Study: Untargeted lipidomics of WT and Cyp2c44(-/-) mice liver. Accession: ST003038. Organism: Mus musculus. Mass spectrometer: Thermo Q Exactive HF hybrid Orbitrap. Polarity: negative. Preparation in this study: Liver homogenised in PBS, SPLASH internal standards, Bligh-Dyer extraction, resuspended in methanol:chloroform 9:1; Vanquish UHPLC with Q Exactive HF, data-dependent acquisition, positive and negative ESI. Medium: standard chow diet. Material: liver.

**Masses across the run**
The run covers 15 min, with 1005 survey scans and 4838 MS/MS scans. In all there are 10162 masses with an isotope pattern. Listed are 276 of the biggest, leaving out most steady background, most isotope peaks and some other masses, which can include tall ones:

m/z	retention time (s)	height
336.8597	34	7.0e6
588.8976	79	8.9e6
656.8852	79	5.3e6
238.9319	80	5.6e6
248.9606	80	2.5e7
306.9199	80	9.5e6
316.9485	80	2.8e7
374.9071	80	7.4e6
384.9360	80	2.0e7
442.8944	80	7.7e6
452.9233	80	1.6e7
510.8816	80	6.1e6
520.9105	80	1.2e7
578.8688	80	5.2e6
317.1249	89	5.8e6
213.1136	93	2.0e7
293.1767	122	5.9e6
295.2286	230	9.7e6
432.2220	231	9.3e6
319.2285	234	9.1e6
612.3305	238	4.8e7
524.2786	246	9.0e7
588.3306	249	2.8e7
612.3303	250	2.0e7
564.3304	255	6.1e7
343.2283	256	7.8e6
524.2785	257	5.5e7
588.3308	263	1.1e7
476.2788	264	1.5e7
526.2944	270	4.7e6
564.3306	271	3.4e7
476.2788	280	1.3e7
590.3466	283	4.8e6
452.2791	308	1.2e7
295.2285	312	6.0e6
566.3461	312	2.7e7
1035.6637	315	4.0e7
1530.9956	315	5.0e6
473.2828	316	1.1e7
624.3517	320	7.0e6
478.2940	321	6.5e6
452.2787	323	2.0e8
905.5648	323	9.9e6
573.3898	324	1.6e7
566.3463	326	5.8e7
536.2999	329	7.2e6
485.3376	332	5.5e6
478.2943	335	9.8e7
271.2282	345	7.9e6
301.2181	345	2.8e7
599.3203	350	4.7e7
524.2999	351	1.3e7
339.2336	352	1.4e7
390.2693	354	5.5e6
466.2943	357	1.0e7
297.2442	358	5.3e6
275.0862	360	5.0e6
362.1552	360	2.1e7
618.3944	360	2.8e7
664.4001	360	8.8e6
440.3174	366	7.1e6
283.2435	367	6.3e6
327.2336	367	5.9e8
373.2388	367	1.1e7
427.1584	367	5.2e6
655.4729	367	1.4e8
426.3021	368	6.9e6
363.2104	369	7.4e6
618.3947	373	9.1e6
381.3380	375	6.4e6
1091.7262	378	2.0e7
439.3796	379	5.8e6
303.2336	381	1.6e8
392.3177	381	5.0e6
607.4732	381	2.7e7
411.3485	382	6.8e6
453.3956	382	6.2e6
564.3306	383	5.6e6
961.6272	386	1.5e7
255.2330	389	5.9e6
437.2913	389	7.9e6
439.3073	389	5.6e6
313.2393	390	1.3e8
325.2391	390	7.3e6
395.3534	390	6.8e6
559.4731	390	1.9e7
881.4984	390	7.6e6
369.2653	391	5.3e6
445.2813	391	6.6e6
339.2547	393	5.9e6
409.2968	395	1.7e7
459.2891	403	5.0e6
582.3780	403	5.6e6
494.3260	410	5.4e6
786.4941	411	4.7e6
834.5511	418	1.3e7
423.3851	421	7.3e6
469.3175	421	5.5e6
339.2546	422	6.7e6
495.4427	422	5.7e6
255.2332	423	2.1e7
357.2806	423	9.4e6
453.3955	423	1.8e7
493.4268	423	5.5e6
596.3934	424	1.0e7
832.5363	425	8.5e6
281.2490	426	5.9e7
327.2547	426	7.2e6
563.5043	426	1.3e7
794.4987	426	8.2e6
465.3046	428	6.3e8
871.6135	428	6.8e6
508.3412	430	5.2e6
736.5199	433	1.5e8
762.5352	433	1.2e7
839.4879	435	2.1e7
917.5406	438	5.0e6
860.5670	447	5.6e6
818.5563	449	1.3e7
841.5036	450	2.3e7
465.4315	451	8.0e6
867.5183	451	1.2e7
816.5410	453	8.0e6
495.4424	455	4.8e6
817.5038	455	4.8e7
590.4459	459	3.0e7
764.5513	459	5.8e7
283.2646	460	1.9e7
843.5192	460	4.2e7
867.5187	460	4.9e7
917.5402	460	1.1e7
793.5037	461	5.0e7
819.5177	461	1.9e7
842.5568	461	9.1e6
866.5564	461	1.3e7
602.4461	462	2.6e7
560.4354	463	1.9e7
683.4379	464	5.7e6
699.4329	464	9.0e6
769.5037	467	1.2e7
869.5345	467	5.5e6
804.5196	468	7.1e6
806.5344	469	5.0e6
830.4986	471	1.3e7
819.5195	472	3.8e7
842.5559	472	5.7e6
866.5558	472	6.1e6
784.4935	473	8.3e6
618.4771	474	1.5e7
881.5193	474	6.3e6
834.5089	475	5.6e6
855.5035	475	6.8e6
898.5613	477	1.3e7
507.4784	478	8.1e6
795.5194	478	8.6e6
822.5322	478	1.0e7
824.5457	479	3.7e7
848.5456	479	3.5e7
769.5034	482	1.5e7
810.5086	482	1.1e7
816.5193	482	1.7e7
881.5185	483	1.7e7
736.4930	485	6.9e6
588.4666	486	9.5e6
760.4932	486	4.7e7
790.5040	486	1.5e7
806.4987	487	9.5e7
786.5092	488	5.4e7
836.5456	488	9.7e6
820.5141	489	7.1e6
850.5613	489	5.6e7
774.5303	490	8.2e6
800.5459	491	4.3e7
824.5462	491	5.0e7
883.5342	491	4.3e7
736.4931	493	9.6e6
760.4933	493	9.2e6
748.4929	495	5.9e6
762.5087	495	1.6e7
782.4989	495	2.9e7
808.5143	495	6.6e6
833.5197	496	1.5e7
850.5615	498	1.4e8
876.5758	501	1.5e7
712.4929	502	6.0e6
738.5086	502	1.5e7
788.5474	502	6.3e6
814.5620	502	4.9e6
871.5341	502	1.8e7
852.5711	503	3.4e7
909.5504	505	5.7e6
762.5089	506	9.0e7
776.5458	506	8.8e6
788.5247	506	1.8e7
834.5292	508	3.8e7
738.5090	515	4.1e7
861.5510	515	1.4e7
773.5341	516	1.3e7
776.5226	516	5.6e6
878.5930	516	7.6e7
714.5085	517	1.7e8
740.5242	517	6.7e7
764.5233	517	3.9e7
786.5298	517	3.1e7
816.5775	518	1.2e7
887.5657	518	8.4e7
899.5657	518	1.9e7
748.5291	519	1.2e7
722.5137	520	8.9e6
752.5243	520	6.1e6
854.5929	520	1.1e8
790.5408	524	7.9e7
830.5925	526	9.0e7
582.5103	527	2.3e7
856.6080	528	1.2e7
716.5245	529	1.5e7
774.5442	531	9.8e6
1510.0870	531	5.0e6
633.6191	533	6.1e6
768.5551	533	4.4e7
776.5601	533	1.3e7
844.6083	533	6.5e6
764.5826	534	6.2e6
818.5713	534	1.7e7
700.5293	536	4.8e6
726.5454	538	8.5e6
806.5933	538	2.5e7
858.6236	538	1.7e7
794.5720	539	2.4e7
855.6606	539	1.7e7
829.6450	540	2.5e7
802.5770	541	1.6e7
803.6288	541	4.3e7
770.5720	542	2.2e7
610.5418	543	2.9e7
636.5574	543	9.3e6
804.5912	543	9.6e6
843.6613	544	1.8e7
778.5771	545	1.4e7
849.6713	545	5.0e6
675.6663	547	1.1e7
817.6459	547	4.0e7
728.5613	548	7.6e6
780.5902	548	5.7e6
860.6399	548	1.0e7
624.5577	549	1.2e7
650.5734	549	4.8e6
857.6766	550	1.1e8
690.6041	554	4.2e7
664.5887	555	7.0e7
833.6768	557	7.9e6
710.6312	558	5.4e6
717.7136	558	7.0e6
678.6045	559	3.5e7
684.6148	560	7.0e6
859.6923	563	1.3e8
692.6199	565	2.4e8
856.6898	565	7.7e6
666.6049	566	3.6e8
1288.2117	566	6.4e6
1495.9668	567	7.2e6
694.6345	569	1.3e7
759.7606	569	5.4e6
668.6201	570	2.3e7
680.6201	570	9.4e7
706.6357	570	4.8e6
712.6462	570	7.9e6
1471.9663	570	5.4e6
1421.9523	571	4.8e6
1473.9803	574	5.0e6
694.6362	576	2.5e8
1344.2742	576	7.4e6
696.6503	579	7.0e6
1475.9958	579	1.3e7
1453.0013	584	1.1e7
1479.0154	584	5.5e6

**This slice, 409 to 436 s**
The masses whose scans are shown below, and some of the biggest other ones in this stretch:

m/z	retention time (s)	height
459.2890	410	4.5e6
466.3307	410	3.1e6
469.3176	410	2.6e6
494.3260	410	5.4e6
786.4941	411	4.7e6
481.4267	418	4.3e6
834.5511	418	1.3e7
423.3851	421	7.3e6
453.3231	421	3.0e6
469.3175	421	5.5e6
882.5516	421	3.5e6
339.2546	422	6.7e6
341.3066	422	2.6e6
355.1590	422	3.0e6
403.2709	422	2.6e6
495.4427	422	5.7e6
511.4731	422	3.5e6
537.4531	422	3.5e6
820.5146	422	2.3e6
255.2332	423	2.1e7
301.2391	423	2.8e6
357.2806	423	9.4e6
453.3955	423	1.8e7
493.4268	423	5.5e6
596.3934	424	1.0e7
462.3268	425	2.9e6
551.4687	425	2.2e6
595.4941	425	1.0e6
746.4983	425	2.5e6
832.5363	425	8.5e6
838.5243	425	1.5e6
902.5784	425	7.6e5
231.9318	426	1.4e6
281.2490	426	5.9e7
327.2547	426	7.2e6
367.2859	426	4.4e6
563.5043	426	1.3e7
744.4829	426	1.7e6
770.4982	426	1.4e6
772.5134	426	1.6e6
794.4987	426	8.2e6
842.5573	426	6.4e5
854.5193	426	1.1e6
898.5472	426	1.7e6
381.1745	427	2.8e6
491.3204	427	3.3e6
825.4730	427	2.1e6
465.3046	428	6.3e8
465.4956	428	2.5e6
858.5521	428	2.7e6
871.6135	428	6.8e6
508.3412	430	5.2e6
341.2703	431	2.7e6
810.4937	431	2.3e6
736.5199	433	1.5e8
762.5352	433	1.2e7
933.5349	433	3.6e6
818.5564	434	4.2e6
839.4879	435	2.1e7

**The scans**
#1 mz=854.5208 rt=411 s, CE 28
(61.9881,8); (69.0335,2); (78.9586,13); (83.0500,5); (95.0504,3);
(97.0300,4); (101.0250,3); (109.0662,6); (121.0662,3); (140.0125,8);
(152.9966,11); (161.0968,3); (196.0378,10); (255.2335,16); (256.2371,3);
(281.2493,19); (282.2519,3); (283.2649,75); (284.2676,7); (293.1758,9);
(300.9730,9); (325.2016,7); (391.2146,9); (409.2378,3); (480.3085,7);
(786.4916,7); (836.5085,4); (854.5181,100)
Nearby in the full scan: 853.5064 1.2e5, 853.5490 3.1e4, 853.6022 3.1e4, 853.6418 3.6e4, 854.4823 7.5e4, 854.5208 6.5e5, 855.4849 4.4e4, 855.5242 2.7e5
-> Composition C45H77NO12P-; not identified further.
Peak formulas, by exact mass:
m/z 78.9586 O3P-
m/z 83.0500 C5H7O-
m/z 95.0504 C6H7O-
m/z 97.0300 C5H5O2-
m/z 109.0662 C7H9O-
m/z 140.0125 C2H7NO4P-
m/z 152.9966 C3H6O5P-
m/z 196.0378 C5H11NO5P-
m/z 255.2335 C16H31O2-
m/z 281.2493 C18H33O2-
m/z 283.2649 C18H35O2-
m/z 293.1758 C17H25O4-
m/z 325.2016 C18H29O5-
m/z 391.2146 C22H31O6-
m/z 480.3085 C23H47NO7P-
m/z 786.4916 C41H73NO11P- loss of C4H4O
m/z 836.5085 C45H75NO11P- loss of H2O
m/z 854.5181 precursor

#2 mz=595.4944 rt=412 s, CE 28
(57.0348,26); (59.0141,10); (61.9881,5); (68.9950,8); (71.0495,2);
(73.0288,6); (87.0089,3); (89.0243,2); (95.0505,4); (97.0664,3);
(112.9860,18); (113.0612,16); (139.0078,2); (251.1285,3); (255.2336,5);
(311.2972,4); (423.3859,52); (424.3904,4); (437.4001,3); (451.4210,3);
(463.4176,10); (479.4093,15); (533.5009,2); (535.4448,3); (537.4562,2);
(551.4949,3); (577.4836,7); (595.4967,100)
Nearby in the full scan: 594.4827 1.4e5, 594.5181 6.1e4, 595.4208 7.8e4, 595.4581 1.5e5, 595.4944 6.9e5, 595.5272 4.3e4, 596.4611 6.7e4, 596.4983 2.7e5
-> Ion C36H67O6-, likely [M-H]- of C36H68O6; structure open.
Peak formulas, by exact mass:
m/z 57.0348 C3H5O-
m/z 59.0141 C2H3O2-
m/z 71.0495 C4H7O-
m/z 73.0288 C3H5O2-
m/z 87.0089 C3H3O3-
m/z 95.0505 C6H7O-
m/z 97.0664 C6H9O-
m/z 113.0612 C6H9O2-
m/z 251.1285 C14H19O4-
m/z 255.2336 C16H31O2-
m/z 311.2972 C20H39O2-
m/z 423.3859 C27H51O3-
m/z 437.4001 C28H53O3-
m/z 463.4176 C30H55O3-
m/z 577.4836 C36H65O5- loss of H2O
m/z 595.4967 precursor

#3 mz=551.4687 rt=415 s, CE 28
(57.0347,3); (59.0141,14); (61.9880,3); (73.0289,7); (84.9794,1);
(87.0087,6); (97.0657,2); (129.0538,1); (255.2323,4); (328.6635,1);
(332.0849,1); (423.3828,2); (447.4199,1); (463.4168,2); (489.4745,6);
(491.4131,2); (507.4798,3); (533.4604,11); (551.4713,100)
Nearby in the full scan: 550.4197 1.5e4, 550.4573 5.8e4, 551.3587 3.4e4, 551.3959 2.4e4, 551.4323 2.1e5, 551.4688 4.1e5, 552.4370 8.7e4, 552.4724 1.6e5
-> Composition C34H63O5-; not identified further.
Peak formulas, by exact mass:
m/z 57.0347 C3H5O-
m/z 59.0141 C2H3O2-
m/z 73.0289 C3H5O2-
m/z 87.0087 C3H3O3-
m/z 97.0657 C6H9O-
m/z 255.2323 C16H31O2-
m/z 447.4199 C30H55O2-
m/z 463.4168 C30H55O3- loss of C4H8O2
m/z 491.4131 C31H55O4- loss of C3H8O
m/z 507.4798 C33H63O3- loss of CO2
m/z 533.4604 C34H61O4- loss of H2O
m/z 551.4713 precursor

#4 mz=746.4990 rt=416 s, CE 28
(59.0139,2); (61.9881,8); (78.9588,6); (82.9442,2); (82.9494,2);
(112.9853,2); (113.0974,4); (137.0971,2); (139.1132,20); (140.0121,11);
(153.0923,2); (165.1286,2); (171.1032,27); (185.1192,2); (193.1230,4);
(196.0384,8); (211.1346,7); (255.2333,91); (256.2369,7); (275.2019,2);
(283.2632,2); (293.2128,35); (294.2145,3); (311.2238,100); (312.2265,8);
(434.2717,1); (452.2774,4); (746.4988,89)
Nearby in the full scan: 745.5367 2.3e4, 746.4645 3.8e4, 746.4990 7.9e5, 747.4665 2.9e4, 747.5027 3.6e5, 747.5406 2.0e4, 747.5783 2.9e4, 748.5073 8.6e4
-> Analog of PE 34:2;O; mass difference +15.9949, +O. Likely C39H74NO10P, observed as [M-H]-. Treat the relationship as a lead only.
Peak formulas, by exact mass:
m/z 140.0121 C2H7NO4P-
m/z 171.1032 C9H15O3-
m/z 196.0384 C5H11NO5P-
m/z 255.2333 C16H31O2-
m/z 293.2128 C18H29O3-
m/z 311.2238 C18H31O4-
m/z 746.4988 precursor

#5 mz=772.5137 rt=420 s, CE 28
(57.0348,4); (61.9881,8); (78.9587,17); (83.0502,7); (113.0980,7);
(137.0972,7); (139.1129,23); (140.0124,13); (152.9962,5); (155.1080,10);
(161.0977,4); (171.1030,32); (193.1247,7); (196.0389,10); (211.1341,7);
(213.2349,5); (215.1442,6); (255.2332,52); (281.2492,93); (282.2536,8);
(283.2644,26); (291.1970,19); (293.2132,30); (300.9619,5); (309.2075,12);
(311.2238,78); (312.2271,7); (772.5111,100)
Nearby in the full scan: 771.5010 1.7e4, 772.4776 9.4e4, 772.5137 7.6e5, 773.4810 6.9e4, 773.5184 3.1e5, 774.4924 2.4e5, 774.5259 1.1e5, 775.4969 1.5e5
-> Probably PE 36:3;O2, C41H76NO10P, as [M-H]-.
Peak formulas, by exact mass:
m/z 57.0348 C3H5O-
m/z 78.9587 O3P-
m/z 83.0502 C5H7O-
m/z 113.0980 C7H13O-
m/z 137.0972 C9H13O-
m/z 139.1129 C9H15O-
m/z 140.0124 C2H7NO4P-
m/z 152.9962 C3H6O5P-
m/z 155.1080 C9H15O2-
m/z 171.1030 C9H15O3-
m/z 193.1247 C12H17O2-
m/z 196.0389 C5H11NO5P-
m/z 211.1341 C12H19O3-
m/z 215.1442 C15H19O-
m/z 255.2332 C16H31O2-
m/z 281.2492 C18H33O2-
m/z 283.2644 C18H35O2-
m/z 291.1970 C18H27O3-
m/z 293.2132 C18H29O3-
m/z 309.2075 C18H29O4-
m/z 311.2238 C18H31O4-
m/z 772.5111 precursor

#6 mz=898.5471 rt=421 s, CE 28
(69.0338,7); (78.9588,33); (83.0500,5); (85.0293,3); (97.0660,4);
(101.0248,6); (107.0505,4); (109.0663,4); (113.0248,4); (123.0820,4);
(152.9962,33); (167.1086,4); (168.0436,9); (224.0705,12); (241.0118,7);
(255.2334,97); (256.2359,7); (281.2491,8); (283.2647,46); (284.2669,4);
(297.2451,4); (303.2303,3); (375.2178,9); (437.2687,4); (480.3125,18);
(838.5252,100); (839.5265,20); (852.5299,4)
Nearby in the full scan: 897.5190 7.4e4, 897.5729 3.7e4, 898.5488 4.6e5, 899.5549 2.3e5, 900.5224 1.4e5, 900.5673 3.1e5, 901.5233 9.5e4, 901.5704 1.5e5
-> Ion formula probably C47H81NO13P-. Another ion of the same compound would help confirm this.
Peak formulas, by exact mass:
m/z 69.0338 C4H5O-
m/z 78.9588 O3P-
m/z 83.0500 C5H7O-
m/z 97.0660 C6H9O-
m/z 101.0248 C4H5O3-
m/z 109.0663 C7H9O-
m/z 113.0248 C5H5O3-
m/z 152.9962 C3H6O5P-
m/z 168.0436 C4H11NO4P-
m/z 224.0705 C7H15NO5P-
m/z 241.0118 C6H10O8P-
m/z 255.2334 C16H31O2-
m/z 281.2491 C18H33O2-
m/z 283.2647 C18H35O2-
m/z 375.2178 C22H31O5-
m/z 480.3125 C30H42NO4-
m/z 838.5252 C45H77NO11P- loss of C2H4O2

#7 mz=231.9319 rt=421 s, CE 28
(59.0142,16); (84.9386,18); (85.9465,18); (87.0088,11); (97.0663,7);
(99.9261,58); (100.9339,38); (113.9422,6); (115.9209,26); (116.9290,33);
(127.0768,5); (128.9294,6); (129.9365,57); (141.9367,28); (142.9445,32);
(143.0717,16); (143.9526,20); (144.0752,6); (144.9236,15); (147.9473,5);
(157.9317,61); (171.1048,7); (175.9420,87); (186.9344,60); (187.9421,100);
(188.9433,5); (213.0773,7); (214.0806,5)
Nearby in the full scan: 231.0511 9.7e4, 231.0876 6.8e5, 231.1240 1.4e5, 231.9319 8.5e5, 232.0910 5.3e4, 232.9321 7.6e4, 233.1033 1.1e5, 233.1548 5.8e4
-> Likely inorganic or metal-containing ion.

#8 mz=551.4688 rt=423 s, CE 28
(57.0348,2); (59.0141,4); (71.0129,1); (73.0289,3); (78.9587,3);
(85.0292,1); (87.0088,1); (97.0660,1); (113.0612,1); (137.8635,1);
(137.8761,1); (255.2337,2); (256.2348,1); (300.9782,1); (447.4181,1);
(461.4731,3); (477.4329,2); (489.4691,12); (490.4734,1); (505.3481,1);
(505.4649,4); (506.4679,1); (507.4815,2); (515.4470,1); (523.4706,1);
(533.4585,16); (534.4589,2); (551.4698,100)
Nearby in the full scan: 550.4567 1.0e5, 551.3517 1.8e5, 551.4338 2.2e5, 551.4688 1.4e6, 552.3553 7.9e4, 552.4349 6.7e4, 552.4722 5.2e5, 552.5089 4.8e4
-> Composition C34H63O5-; not identified further.
Peak formulas, by exact mass:
m/z 57.0348 C3H5O-
m/z 59.0141 C2H3O2-
m/z 73.0289 C3H5O2-
m/z 85.0292 C4H5O2-
m/z 87.0088 C3H3O3-
m/z 97.0660 C6H9O-
m/z 255.2337 C16H31O2-
m/z 461.4731 C32H61O- loss of C2H2O4
m/z 477.4329 C31H57O3- loss of C3H6O2
m/z 489.4691 C33H61O2- loss of CH2O3
m/z 505.4649 C33H61O3- loss of CH2O2
m/z 515.4470 C34H59O3- loss of 2 H2O
m/z 533.4585 C34H61O4- loss of H2O
m/z 551.4698 precursor

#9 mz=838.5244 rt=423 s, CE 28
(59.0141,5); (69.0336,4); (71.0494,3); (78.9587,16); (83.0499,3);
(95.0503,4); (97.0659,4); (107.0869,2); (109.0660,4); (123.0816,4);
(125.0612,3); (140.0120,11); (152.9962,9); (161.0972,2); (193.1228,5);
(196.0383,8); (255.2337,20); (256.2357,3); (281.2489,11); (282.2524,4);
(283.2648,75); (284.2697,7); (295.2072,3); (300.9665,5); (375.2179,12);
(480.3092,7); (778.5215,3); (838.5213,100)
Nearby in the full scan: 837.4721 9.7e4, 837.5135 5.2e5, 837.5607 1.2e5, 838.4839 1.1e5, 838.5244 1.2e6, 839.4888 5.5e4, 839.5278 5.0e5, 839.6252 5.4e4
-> Comes out with scan 6, which has this ion among its fragments, so it may be a piece formed before the scan. From this scan alone: Ion formula probably C43H78NNaO11P-. Another ion of the same compound would help confirm this.
Peak formulas, by exact mass:
m/z 59.0141 C2H3O2-
m/z 78.9587 O3P-
m/z 83.0499 C5H7O-
m/z 95.0503 C6H7O-
m/z 97.0659 C6H9O-
m/z 109.0660 C7H9O-
m/z 123.0816 C8H11O-
m/z 193.1228 C12H17O2-
m/z 255.2337 C16H31O2-
m/z 281.2489 C18H33O2-
m/z 283.2648 C18H35O2-
m/z 375.2179 C22H31O5-
m/z 838.5213 precursor

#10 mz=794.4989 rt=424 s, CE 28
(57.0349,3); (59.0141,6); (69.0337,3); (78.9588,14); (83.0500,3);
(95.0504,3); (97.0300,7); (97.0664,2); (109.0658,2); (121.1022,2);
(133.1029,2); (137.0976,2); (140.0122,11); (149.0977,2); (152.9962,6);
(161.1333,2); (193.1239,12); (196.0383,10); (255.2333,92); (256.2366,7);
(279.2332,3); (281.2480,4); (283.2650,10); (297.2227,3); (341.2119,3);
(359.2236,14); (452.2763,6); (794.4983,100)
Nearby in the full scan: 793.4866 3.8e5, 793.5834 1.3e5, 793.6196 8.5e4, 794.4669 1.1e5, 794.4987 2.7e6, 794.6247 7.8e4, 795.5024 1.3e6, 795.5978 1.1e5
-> Probably PE 36:3;O2, C41H76NO10P, as [M+Na-2H]-. Another ion of the same compound would help confirm this.
Peak formulas, by exact mass:
m/z 59.0141 C2H3O2-
m/z 78.9588 O3P-
m/z 97.0300 C5H5O2-
m/z 193.1239 C12H17O2-
m/z 255.2333 C16H31O2-
m/z 281.2480 C18H33O2-
m/z 283.2650 C18H35O2-
m/z 359.2236 C22H31O4-
m/z 452.2763 C19H44NNaO7P-
m/z 794.4983 precursor

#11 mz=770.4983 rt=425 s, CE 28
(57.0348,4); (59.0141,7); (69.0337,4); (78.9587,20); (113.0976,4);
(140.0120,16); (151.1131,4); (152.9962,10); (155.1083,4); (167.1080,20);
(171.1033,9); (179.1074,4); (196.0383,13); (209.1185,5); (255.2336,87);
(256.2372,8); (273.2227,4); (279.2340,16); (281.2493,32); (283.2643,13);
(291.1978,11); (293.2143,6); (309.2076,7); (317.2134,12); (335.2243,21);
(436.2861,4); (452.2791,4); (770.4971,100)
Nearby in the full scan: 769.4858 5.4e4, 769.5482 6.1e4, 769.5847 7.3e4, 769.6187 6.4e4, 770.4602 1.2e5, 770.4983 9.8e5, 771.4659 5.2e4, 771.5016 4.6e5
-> Probably PE 36:4;O2, C41H74NO10P, as [M-H]-.
Peak formulas, by exact mass:
m/z 57.0348 C3H5O-
m/z 59.0141 C2H3O2-
m/z 78.9587 O3P-
m/z 113.0976 C7H13O-
m/z 140.0120 C2H7NO4P-
m/z 151.1131 C10H15O-
m/z 152.9962 C3H6O5P-
m/z 155.1083 C9H15O2-
m/z 167.1080 C10H15O2-
m/z 171.1033 C9H15O3-
m/z 179.1074 C11H15O2-
m/z 196.0383 C5H11NO5P-
m/z 209.1185 C12H17O3-
m/z 255.2336 C16H31O2-
m/z 273.2227 C19H29O-
m/z 279.2340 C18H31O2-
m/z 281.2493 C18H33O2-
m/z 283.2643 C18H35O2-
m/z 291.1978 C18H27O3-
m/z 309.2076 C18H29O4-
m/z 317.2134 C20H29O3-
m/z 335.2243 C20H31O4-
m/z 452.2791 C21H43NO7P-
m/z 770.4971 precursor

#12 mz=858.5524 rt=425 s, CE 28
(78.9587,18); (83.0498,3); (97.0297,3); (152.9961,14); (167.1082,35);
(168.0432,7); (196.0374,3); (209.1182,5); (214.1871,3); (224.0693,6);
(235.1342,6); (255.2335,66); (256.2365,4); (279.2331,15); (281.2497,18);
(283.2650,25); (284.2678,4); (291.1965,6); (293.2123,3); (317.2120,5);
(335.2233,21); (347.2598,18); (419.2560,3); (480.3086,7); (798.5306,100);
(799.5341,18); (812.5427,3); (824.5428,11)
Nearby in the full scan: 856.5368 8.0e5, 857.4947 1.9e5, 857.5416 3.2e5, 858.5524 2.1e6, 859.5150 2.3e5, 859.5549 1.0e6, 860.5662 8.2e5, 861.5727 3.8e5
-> Neutral losses: C2H4O2 to 798.5306. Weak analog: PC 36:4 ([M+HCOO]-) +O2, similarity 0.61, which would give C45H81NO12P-.

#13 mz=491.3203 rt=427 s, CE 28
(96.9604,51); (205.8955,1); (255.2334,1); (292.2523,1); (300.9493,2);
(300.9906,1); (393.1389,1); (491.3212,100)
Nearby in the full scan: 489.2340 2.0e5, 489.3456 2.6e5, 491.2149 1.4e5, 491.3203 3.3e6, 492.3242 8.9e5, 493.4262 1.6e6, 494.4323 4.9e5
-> Ion formula probably C29H47O4S-. Likely class: Steroids and steroid derivatives.
Ranked candidates for C29H48O4S [M-H]-:
0.20 Hymenosulfate, CC(=CC(C)C1CCC2C3CC=C4CC(OS(=O)(=O)O)CCC4(C)C3CCC12C)C(C)C(C)C
0.11 C=C(C)C(C)C(C)CC(C)C1CCC2C3CC=C4CC(OS(=O)(=O)O)CCC4(C)C3CCC12C
0.07 CCC(C=CC(C)C1CCC2C3CC=C4CC(OS(=O)(=O)O)CCC4(C)C3CCC12C)C(C)C
0.62 other
Peak formulas, by exact mass:
m/z 96.9604 HO4S-
m/z 491.3212 precursor

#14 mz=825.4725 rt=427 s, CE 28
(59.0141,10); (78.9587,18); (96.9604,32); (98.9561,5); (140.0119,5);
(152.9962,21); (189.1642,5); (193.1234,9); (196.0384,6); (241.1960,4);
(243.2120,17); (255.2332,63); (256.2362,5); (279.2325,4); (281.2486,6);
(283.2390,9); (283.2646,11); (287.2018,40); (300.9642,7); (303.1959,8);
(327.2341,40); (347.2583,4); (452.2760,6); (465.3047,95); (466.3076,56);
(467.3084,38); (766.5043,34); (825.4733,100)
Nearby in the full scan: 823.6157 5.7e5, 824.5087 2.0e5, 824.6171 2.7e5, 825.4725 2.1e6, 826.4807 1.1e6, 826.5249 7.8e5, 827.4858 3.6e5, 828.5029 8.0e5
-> [M-H]- of PG 19:5_22:6, C47H71O10P (rule-based lipid annotation). Double-bond positions are not determined.
Peak formulas, by exact mass:
m/z 59.0141 C2H3O2-
m/z 78.9587 O3P-
m/z 152.9962 C3H6O5P-
m/z 189.1642 C14H21-
m/z 193.1234 C12H17O2-
m/z 241.1960 C18H25-
m/z 243.2120 C18H27-
m/z 255.2332 C16H31O2-
m/z 279.2325 C18H31O2-
m/z 281.2486 C18H33O2-
m/z 283.2646 C18H35O2-
m/z 287.2018 C19H27O2-
m/z 303.1959 C19H27O3-
m/z 327.2341 C22H31O2-
m/z 825.4733 precursor

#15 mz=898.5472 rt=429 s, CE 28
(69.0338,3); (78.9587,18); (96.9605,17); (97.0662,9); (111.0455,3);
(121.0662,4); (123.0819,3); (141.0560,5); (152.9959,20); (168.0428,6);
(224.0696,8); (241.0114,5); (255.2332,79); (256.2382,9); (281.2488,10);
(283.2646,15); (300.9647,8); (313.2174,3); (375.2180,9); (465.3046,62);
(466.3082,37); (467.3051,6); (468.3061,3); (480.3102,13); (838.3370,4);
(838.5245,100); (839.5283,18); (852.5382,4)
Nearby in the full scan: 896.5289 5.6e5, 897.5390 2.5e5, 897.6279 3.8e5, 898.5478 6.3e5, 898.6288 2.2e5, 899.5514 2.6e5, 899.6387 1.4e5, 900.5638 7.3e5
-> Ion formula probably C47H81NO13P-. Another ion of the same compound would help confirm this.
Peak formulas, by exact mass:
m/z 78.9587 O3P-
m/z 97.0662 C6H9O-
m/z 121.0662 C8H9O-
m/z 141.0560 C7H9O3-
m/z 152.9959 C3H6O5P-
m/z 168.0428 C4H11NO4P-
m/z 224.0696 C7H15NO5P-
m/z 241.0114 C6H10O8P-
m/z 255.2332 C16H31O2-
m/z 281.2488 C18H33O2-
m/z 283.2646 C18H35O2-
m/z 375.2180 C22H31O5-
m/z 465.3046 C33H39NO-•
m/z 466.3082 C26H45NO4P-
m/z 480.3102 C23H47NO7P-
m/z 838.5245 C45H77NO11P- loss of C2H4O2

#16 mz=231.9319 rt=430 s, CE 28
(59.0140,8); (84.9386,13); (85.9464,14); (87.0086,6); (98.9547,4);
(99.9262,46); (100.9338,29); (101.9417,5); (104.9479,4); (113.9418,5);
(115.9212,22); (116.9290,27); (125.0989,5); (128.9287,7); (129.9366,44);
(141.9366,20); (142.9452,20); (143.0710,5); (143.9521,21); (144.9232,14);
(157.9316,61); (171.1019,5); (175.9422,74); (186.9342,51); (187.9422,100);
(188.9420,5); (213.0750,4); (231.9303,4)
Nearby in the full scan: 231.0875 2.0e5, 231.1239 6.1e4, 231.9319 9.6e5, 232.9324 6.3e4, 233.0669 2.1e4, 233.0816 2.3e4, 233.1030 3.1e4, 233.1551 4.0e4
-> Likely inorganic or metal-containing ion.

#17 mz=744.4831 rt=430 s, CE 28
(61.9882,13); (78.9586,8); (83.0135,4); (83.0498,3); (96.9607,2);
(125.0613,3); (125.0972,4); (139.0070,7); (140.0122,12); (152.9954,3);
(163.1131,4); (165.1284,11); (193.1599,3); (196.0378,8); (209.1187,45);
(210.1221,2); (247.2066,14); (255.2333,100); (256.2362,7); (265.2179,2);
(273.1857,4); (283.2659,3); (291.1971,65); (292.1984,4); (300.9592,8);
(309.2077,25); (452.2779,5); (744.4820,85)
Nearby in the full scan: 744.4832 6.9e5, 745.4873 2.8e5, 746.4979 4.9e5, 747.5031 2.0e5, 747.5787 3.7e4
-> Level 4: C39H71NO10P-.
Peak formulas, by exact mass:
m/z 78.9586 O3P-
m/z 83.0135 C4H3O2-
m/z 140.0122 C2H7NO4P-
m/z 163.1131 C11H15O-
m/z 165.1284 C11H17O-
m/z 196.0378 C5H11NO5P-
m/z 209.1187 C12H17O3-
m/z 247.2066 C17H27O-
m/z 255.2333 C16H31O2-
m/z 273.1857 C18H25O2-
m/z 291.1971 C18H27O3-
m/z 309.2077 C18H29O4-
m/z 452.2779 C21H43NO7P-
m/z 744.4820 precursor

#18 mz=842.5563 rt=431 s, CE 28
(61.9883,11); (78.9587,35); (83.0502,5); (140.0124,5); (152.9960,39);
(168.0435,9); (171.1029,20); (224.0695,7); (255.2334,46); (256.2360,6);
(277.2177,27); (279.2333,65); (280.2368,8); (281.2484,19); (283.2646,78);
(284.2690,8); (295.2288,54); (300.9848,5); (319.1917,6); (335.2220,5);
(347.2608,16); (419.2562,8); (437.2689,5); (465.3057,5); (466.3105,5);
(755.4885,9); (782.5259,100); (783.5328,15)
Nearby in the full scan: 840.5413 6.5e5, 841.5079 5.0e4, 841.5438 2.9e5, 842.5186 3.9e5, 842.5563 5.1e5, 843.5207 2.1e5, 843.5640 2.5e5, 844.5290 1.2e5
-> Ion formula probably C45H81NO11P-. Likely class: Glycerophospholipids.
Peak formulas, by exact mass:
m/z 78.9587 O3P-
m/z 83.0502 C5H7O-
m/z 140.0124 C2H7NO4P-
m/z 152.9960 C3H6O5P-
m/z 168.0435 C4H11NO4P-
m/z 171.1029 C9H15O3-
m/z 224.0695 C7H15NO5P-
m/z 255.2334 C16H31O2-
m/z 277.2177 C18H29O2-
m/z 279.2333 C18H31O2-
m/z 281.2484 C18H33O2-
m/z 283.2646 C18H35O2-
m/z 295.2288 C18H31O3-
m/z 319.1917 C19H27O4-
m/z 335.2220 C20H31O4-
m/z 347.2608 C22H35O3-
m/z 419.2562 C21H40O6P-
m/z 466.3105 C26H45NO4P-
m/z 755.4885 C41H72O10P- loss of C4H9NO

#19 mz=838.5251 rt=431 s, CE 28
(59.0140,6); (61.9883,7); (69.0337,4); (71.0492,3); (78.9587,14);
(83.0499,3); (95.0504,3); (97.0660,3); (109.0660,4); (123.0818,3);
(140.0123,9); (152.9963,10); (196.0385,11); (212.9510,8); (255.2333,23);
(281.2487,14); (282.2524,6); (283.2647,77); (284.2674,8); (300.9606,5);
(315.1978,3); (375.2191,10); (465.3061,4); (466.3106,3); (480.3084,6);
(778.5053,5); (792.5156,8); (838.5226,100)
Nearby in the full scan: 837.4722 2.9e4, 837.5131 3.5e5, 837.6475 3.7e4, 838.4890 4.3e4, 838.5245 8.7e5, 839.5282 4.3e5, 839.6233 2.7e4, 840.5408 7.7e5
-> Appears at about the same time as scan 6, whose fragments include this mass, so it may be a piece formed before the scan. Going by this scan only: Ion formula probably C43H78NNaO11P-. Another ion of the same compound would help confirm this.
Peak formulas, by exact mass:
m/z 59.0140 C2H3O2-
m/z 69.0337 C4H5O-
m/z 78.9587 O3P-
m/z 109.0660 C7H9O-
m/z 255.2333 C16H31O2-
m/z 281.2487 C18H33O2-
m/z 283.2647 C18H35O2-
m/z 375.2191 C22H31O5-
m/z 778.5053 C43H73NO9P-
m/z 792.5156 C42H76NNaO9P- loss of CH2O2
m/z 838.5226 precursor

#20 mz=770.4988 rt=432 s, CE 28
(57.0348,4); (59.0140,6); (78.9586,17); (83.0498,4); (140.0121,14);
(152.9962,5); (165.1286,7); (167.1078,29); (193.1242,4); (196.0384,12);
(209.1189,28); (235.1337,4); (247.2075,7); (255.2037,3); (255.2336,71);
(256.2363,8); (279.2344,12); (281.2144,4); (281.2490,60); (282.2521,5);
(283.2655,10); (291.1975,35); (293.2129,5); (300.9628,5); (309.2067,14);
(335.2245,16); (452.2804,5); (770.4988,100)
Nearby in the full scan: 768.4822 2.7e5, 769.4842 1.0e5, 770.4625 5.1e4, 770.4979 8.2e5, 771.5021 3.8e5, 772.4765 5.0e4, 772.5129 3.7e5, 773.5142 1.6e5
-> A weak lead: PE 36:4;O2, C41H74NO10P, [M-H]-.
Peak formulas, by exact mass:
m/z 57.0348 C3H5O-
m/z 59.0140 C2H3O2-
m/z 78.9586 O3P-
m/z 83.0498 C5H7O-
m/z 140.0121 C2H7NO4P-
m/z 152.9962 C3H6O5P-
m/z 165.1286 C11H17O-
m/z 167.1078 C10H15O2-
m/z 193.1242 C12H17O2-
m/z 196.0384 C5H11NO5P-
m/z 209.1189 C12H17O3-
m/z 235.1337 C14H19O3-
m/z 247.2075 C17H27O-
m/z 255.2336 C16H31O2-
m/z 279.2344 C18H31O2-
m/z 281.2490 C18H33O2-
m/z 283.2655 C18H35O2-
m/z 291.1975 C18H27O3-
m/z 293.2129 C18H29O3-
m/z 309.2067 C18H29O4-
m/z 335.2245 C20H31O4-
m/z 452.2804 C21H43NO7P-
m/z 770.4988 precursor

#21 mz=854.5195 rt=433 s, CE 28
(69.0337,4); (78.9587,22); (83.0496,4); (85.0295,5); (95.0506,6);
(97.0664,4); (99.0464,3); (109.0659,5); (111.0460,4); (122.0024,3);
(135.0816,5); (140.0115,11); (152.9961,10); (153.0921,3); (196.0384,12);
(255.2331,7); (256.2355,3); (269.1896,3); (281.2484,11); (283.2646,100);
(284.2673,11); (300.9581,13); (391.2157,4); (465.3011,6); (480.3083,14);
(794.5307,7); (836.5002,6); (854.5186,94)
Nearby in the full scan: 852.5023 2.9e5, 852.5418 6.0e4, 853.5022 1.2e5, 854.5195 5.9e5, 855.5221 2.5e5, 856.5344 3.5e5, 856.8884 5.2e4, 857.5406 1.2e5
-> This mass peaks at the same time as that of scan 5, and together they fit one molecule, C41H76NO10P, as [M-H]- there and [M-H+CH3COONa]- here. From this scan alone: Composition C45H77NO12P-; not identified further.
Peak formulas, by exact mass:
m/z 78.9587 O3P-
m/z 83.0496 C5H7O-
m/z 85.0295 C4H5O2-
m/z 95.0506 C6H7O-
m/z 109.0659 C7H9O-
m/z 111.0460 C6H7O2-
m/z 135.0816 C9H11O-
m/z 140.0115 C2H7NO4P-
m/z 152.9961 C3H6O5P-
m/z 196.0384 C5H11NO5P-
m/z 255.2331 C16H31O2-
m/z 281.2484 C18H33O2-
m/z 283.2646 C18H35O2-
m/z 480.3083 C27H44O7-•
m/z 854.5186 precursor

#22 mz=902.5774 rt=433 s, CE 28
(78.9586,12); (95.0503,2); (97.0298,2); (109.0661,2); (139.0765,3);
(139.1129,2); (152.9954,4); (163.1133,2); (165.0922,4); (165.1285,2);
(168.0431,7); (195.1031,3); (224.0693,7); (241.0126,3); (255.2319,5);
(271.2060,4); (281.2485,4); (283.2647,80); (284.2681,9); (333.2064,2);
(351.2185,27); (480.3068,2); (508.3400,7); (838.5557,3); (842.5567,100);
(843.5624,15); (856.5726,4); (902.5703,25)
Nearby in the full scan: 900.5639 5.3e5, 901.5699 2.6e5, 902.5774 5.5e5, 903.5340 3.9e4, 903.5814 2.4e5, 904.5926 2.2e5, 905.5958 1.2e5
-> [M+HCOO]- of C46H84NO11P; a weak lead is CCCCCCCCCCCCCCCCCC(=O)OCC(COP(=O)([O-])OCC[N+](C)(C)C)OC(=O)CCCC=CCC1C(O)CC(=O)C1C=CC(O)CCCCC or something close to it.
Peak formulas, by exact mass:
m/z 78.9586 O3P-
m/z 152.9954 C3H6O5P-
m/z 165.0922 C10H13O2-
m/z 168.0431 C4H11NO4P-
m/z 224.0693 C7H15NO5P-
m/z 283.2647 C18H35O2-
m/z 351.2185 C20H31O5-
m/z 508.3400 C25H51NO7P-
m/z 842.5567 C45H81NO11P- loss of C2H4O2
m/z 856.5726 C46H83NO11P- loss of CH2O2
m/z 902.5703 precursor

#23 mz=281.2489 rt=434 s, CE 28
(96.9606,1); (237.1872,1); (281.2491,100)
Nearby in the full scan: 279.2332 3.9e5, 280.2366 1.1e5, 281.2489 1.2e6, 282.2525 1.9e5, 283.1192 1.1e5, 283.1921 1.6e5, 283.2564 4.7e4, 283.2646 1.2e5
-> Composition C18H33O2-; not identified further.
Peak formulas, by exact mass:
m/z 237.1872 C15H25O2- loss of C3H8
m/z 281.2491 precursor

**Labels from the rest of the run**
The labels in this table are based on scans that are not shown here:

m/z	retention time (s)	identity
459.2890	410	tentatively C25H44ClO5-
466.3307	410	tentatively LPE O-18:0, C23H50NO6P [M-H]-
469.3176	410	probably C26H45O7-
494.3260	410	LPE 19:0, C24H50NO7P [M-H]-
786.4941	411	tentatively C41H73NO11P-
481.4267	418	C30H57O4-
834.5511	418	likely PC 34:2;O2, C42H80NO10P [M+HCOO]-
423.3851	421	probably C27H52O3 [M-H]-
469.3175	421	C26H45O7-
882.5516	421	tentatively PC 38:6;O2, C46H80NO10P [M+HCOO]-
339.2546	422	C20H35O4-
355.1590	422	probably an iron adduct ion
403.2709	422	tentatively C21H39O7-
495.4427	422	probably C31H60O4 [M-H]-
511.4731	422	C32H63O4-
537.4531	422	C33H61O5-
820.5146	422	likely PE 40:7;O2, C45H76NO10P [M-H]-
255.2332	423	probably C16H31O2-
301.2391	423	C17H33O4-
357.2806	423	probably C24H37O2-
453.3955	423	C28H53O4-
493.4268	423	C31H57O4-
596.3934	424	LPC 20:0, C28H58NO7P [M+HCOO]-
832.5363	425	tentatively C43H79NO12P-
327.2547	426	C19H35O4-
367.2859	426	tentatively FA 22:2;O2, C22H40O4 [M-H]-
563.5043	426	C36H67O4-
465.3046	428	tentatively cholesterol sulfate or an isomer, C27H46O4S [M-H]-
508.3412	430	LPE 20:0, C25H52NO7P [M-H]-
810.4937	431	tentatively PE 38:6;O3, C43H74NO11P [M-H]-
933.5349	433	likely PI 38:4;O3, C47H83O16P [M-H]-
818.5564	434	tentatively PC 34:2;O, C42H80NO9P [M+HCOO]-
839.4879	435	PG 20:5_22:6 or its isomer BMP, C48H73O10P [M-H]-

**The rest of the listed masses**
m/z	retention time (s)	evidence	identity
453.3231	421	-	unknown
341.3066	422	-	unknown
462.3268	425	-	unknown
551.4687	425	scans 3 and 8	C34H63O5-
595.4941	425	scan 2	probably C36H68O6 [M-H]-
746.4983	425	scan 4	probably C39H74NO10P [M-H]-
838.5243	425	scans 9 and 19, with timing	C43H78NNaO11P-, probably an in-source fragment of the molecule that gives 898.5472 (tentatively C47H81NO13P-)
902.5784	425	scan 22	tentatively CCCCCCCCCCCCCCCCCC(=O)OCC(COP(=O)([O-])OCC[N+](C)(C)C)OC(=O)CCCC=CCC1C(O)CC(=O)C1C=CC(O)CCCCC or an isomer, C46H84NO11P [M+HCOO]-
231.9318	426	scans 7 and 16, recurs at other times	probably an inorganic or metal-containing ion (perhaps background, or a peak's tail)
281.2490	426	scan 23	C18H33O2-
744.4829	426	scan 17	C39H71NO10P-
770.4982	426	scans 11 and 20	likely PE 36:4;O2, C41H74NO10P [M-H]-
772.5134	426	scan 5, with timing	probably [M-H]- of the molecule that gives 832.5363 (tentatively C41H76NO10P)
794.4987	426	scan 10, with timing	probably [M+Na-2H]- of the molecule that gives 832.5363 (tentatively C41H76NO10P)
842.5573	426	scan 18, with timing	C45H81NO11P-, probably an in-source fragment of the molecule that gives 902.5784 (C46H84NO11P)
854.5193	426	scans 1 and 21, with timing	C45H77NO12P-, though it may just be [M-H+CH3COONa]- of the molecule that gives 794.4987 (likely PE 36:3;O2)
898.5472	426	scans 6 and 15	tentatively C47H81NO13P-
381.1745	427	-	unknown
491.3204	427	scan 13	tentatively C29H47O4S-
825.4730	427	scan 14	PG 19:5_22:6 or its isomer BMP, C47H71O10P [M-H]-
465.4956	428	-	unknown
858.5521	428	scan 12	unknown
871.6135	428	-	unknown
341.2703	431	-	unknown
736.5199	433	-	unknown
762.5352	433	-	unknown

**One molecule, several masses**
- At 425 s, 2 masses probably come from one molecule, tentatively CCCCCCCCCCCCCCCCCC(=O)OCC(COP(=O)([O-])OCC[N+](C)(C)C)OC(=O)CCCC=CCC1C(O)CC(=O)C1C=CC(O)CCCCC or an isomer (C46H84NO11P): 902.5784 [M+HCOO]- and 842.5573 fragment.
- At 425 s, 3 masses probably come from one molecule, C41H76NO10P: 832.5363 [M+CH3COO]-, 772.5134 [M-H]- and 794.4987 [M+Na-2H]-.